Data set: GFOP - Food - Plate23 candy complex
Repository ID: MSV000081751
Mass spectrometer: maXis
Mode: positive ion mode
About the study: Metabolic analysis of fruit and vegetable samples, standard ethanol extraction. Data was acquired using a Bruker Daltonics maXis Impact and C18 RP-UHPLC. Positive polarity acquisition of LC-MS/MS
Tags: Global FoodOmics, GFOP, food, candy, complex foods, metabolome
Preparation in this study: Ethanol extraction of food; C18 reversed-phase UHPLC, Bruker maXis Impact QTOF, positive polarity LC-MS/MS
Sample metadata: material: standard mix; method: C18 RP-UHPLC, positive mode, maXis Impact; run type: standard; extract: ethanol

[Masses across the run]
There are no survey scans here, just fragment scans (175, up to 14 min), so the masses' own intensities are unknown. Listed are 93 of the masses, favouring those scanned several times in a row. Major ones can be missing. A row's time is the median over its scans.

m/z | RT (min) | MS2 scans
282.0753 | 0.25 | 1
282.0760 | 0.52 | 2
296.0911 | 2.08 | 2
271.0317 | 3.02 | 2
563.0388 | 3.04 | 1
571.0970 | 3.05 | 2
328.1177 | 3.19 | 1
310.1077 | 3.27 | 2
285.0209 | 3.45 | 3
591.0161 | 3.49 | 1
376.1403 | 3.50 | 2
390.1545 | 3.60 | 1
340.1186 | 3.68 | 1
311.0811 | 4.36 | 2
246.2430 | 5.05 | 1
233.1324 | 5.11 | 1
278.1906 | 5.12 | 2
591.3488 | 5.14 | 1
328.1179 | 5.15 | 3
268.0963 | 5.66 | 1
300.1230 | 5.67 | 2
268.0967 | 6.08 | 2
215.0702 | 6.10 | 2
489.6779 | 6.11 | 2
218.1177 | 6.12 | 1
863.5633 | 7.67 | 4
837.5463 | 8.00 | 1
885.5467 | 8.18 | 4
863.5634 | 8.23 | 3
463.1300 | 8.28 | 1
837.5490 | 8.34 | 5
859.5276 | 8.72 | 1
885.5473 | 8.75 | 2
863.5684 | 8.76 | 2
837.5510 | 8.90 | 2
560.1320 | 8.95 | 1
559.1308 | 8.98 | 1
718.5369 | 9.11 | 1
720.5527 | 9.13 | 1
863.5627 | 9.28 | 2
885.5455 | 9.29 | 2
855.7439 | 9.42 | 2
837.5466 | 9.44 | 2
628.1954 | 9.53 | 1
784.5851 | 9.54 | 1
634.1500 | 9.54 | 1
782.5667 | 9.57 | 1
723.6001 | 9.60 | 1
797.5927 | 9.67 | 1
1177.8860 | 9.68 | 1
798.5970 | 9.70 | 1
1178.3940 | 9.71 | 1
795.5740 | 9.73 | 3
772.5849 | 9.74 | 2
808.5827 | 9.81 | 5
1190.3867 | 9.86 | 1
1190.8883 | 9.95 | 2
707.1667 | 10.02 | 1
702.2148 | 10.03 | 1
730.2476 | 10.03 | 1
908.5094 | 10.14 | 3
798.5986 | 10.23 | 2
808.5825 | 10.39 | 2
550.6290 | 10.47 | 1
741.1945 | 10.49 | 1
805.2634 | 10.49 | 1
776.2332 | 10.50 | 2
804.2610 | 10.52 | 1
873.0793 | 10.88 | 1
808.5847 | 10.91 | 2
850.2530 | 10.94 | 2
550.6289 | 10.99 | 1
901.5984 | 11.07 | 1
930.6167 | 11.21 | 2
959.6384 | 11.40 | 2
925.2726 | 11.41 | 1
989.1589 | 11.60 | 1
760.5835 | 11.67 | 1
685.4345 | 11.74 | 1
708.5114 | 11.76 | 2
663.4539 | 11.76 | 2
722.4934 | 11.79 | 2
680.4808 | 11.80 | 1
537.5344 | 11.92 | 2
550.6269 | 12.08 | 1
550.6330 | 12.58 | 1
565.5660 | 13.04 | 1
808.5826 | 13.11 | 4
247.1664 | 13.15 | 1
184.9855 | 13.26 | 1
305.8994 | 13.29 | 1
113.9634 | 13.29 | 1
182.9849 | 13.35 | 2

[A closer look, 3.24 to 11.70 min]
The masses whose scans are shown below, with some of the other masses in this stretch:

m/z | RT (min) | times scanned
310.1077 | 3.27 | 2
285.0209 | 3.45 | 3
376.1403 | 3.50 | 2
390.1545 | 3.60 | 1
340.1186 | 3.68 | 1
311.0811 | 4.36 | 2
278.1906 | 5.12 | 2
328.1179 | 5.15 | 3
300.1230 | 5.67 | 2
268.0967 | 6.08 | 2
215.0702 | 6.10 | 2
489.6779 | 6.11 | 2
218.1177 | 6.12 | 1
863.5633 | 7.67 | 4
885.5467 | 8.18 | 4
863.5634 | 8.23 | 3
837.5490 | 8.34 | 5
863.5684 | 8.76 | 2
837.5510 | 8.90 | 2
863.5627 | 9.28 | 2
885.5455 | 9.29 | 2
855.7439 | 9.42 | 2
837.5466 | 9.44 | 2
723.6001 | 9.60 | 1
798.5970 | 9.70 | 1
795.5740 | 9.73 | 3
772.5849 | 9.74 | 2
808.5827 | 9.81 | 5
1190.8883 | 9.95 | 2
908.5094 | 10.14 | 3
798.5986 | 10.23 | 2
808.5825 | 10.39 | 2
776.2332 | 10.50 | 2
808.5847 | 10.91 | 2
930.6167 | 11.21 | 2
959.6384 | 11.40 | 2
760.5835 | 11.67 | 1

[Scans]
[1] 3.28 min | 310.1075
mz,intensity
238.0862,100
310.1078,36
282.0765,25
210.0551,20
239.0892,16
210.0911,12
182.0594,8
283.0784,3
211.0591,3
Tentative composition C18H16NO4+.
Peak assignments: m/z 182.0594 C12H8NO+ | m/z 210.0551 C13H8NO2+ | m/z 210.0911 C14H12NO+ | m/z 238.0862 C15H12NO2+ | m/z 282.0765 C16H12NO4+ | m/z 310.1078 precursor

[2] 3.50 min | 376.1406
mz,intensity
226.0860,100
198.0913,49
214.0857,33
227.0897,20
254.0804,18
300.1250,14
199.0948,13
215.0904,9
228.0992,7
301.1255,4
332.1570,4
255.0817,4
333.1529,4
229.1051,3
C19H22NO7+; most likely C19H21NO7 as [M+H]+. No structure assigned.
Peak assignments: m/z 198.0913 C13H12NO+ | m/z 214.0857 C13H12NO2+ | m/z 226.0860 C14H12NO2+ | m/z 254.0804 C15H12NO3+

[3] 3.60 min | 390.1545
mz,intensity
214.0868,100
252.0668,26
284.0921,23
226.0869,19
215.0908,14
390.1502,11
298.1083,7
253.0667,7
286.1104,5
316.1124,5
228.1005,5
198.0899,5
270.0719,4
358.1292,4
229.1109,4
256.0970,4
C20H24NO7+; most likely C20H23NO7 as [M+H]+. No structure assigned.
Peak assignments: m/z 198.0899 C13H12NO+ | m/z 214.0868 C13H12NO2+ | m/z 228.1005 C14H14NO2+ | m/z 284.0921 C16H14NO4+ | m/z 358.1292 C19H20NO6+ | m/z 390.1502 precursor

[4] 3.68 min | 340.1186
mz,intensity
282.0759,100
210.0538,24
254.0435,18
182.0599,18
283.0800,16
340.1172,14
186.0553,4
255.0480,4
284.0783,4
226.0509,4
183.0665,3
Tentative composition C19H18NO5+.
Peak assignments: m/z 182.0599 C12H8NO+ | m/z 186.0553 C11H8NO2+ | m/z 210.0538 C13H8NO2+ | m/z 254.0435 C14H8NO4+ | m/z 282.0759 C16H12NO4+ | m/z 340.1172 precursor

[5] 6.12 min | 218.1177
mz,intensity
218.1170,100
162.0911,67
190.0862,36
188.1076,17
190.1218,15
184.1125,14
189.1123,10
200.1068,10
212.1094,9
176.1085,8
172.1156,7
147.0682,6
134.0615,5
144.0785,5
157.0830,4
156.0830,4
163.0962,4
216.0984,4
Tentatively O=Cc1cc2c3c(c1O)CCCN3CCC2 (C13H15NO2, [M+H]+). A better scan would help confirm this.
Peak assignments: m/z 162.0911 C10H12NO+ | m/z 190.0862 C11H12NO2+ | m/z 190.1218 C12H16NO+ | m/z 200.1068 C13H14NO+ | m/z 218.1170 precursor
Structure candidates for C13H15NO2 [M+H]+, most likely first: O=Cc1cc2c3c(c1O)CCCN3CCC2 0.51 | O=CC1(O)CCN2CCCc3cccc1c32 0.04 | O=CC1CCN2CCCc3c(O)ccc1c32 0.04 | something else 0.41

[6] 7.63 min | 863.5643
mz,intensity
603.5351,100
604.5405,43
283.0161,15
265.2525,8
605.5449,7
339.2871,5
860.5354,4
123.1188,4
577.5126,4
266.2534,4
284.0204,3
C45H84O13P+; most likely C45H83O13P as [M+H]+. No structure assigned.
Peak assignments: m/z 265.2525 C18H33O+ | m/z 283.0161 C15H8O4P+ | m/z 339.2871 C21H39O3+ | m/z 603.5351 C39H71O4+

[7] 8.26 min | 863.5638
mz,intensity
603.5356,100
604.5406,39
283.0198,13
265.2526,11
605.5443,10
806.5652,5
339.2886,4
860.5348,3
C45H84O13P+; most likely C45H83O13P as [M+H]+. No structure assigned.
Peak assignments: m/z 265.2526 C18H33O+ | m/z 283.0198 C8H12O9P+ | m/z 339.2886 C21H39O3+ | m/z 603.5356 C39H71O4+

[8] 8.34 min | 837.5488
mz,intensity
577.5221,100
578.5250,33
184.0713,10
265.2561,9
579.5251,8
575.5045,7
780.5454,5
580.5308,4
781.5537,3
Composition C43H82O13P+; not identified further.

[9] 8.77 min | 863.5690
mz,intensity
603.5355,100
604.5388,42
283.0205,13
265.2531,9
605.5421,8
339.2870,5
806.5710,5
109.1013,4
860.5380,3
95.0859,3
C45H84O13P+; most likely C45H83O13P as [M+H]+. No structure assigned.
Peak assignments: m/z 265.2531 C18H33O+ | m/z 283.0205 C8H12O9P+ | m/z 339.2870 C21H39O3+ | m/z 603.5355 C39H71O4+

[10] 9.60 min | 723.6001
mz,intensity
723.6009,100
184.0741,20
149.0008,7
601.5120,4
Tentatively the lipid PC O-31:0 (C39H80NO7P, [M+NH4]+).

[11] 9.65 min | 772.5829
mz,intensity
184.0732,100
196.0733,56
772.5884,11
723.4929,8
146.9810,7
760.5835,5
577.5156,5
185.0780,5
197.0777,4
Tentative composition C43H83NO8P+.
Peak assignments: m/z 184.0732 C5H15NO4P+ | m/z 196.0733 C6H15NO4P+ | m/z 577.5156 C37H69O4+ | m/z 772.5884 precursor

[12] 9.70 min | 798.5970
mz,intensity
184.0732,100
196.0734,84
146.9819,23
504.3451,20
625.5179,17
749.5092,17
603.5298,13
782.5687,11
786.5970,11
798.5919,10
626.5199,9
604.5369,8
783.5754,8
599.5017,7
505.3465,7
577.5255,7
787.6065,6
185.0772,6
C45H85NO8P+; most likely C45H84NO8P as [M+H]+. No structure assigned.
Peak assignments: m/z 184.0732 C5H15NO4P+ | m/z 196.0734 C6H15NO4P+ | m/z 504.3451 C26H51NO6P+ | m/z 599.5017 C39H67O4+ | m/z 603.5298 C39H71O4+ | m/z 604.5369 C35H75NO4P+ | m/z 782.5687 C44H81NO8P+ | m/z 798.5919 precursor

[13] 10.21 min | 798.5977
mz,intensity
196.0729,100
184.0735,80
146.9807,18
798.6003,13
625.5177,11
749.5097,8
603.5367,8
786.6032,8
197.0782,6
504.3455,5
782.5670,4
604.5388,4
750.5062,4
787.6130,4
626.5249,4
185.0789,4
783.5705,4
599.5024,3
C45H85NO8P+; most likely C45H84NO8P as [M+H]+. No structure assigned.
Peak assignments: m/z 184.0735 C5H15NO4P+ | m/z 196.0729 C6H15NO4P+ | m/z 504.3455 C26H51NO6P+ | m/z 604.5388 C35H75NO4P+ | m/z 626.5249 C37H73NO4P+ | m/z 782.5670 C44H81NO8P+ | m/z 798.6003 precursor

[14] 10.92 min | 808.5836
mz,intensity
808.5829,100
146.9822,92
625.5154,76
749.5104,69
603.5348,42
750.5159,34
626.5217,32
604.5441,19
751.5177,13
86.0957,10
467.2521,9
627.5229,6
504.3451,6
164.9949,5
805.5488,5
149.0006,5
C44H84NNaO8P+; most likely C44H84NO8P as [M+Na]+. No structure assigned. Class: Glycerophospholipids.
Peak assignments: m/z 86.0957 C5H12N+ | m/z 146.9822 C2H5NaO4P+ | m/z 467.2521 C23H41NaO6P+ | m/z 504.3451 C26H51NO6P+ | m/z 603.5348 C39H71O4+ | m/z 749.5104 C41H75NaO8P+ | m/z 808.5829 precursor

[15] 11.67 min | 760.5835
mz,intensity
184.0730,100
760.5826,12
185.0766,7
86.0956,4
C42H83NO8P+; most likely C42H82NO8P as [M+H]+. No structure assigned.
Peak assignments: m/z 86.0956 C5H12N+ | m/z 184.0730 C5H15NO4P+ | m/z 760.5826 precursor

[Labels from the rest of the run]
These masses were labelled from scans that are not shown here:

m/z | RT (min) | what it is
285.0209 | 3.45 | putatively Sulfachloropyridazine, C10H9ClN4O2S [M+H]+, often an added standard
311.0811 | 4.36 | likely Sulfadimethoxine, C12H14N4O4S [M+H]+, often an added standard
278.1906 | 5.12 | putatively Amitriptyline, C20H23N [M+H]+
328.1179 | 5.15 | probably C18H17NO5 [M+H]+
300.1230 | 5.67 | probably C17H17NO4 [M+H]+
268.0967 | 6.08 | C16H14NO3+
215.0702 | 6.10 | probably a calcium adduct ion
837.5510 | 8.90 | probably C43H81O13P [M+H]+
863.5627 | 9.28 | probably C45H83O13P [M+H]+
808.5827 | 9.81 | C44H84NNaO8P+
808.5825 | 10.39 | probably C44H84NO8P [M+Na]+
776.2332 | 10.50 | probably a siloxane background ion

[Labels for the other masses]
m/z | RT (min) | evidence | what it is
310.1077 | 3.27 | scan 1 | tentatively C18H16NO4+
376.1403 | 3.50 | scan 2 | probably C19H21NO7 [M+H]+
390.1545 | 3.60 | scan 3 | probably C20H23NO7 [M+H]+
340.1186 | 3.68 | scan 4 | tentatively C19H18NO5+
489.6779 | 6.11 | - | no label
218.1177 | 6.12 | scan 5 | tentatively O=Cc1cc2c3c(c1O)CCCN3CCC2, C13H15NO2 [M+H]+
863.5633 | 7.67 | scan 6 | probably C45H83O13P [M+H]+
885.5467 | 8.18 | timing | probably [M+Na]+ of the molecule that gives 863.5634 (C45H83O13P)
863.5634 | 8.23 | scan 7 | probably C45H83O13P [M+H]+
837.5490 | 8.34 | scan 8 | probably C43H82O13P+
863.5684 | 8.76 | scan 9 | probably C45H83O13P [M+H]+
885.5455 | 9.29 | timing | probably [M+Na]+ of the molecule that gives 863.5627 (C45H83O13P)
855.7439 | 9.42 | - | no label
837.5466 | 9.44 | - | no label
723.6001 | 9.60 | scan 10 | tentatively PC O-31:0, C39H80NO7P [M+NH4]+
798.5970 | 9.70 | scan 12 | probably C45H84NO8P [M+H]+
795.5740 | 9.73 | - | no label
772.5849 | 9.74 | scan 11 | tentatively C43H83NO8P+
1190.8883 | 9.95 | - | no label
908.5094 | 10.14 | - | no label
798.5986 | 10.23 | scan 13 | probably C45H84NO8P [M+H]+
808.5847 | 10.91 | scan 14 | probably C44H84NO8P [M+Na]+
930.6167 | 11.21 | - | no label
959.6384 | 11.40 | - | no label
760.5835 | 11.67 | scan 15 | probably C42H82NO8P [M+H]+

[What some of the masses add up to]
- At 8.23 min, 2 masses probably come from one molecule, C45H83O13P: 863.5634 [M+H]+ and 885.5467 [M+Na]+.
- At 9.28 min, 2 masses probably come from one molecule, C45H83O13P: 863.5627 [M+H]+ and 885.5455 [M+Na]+.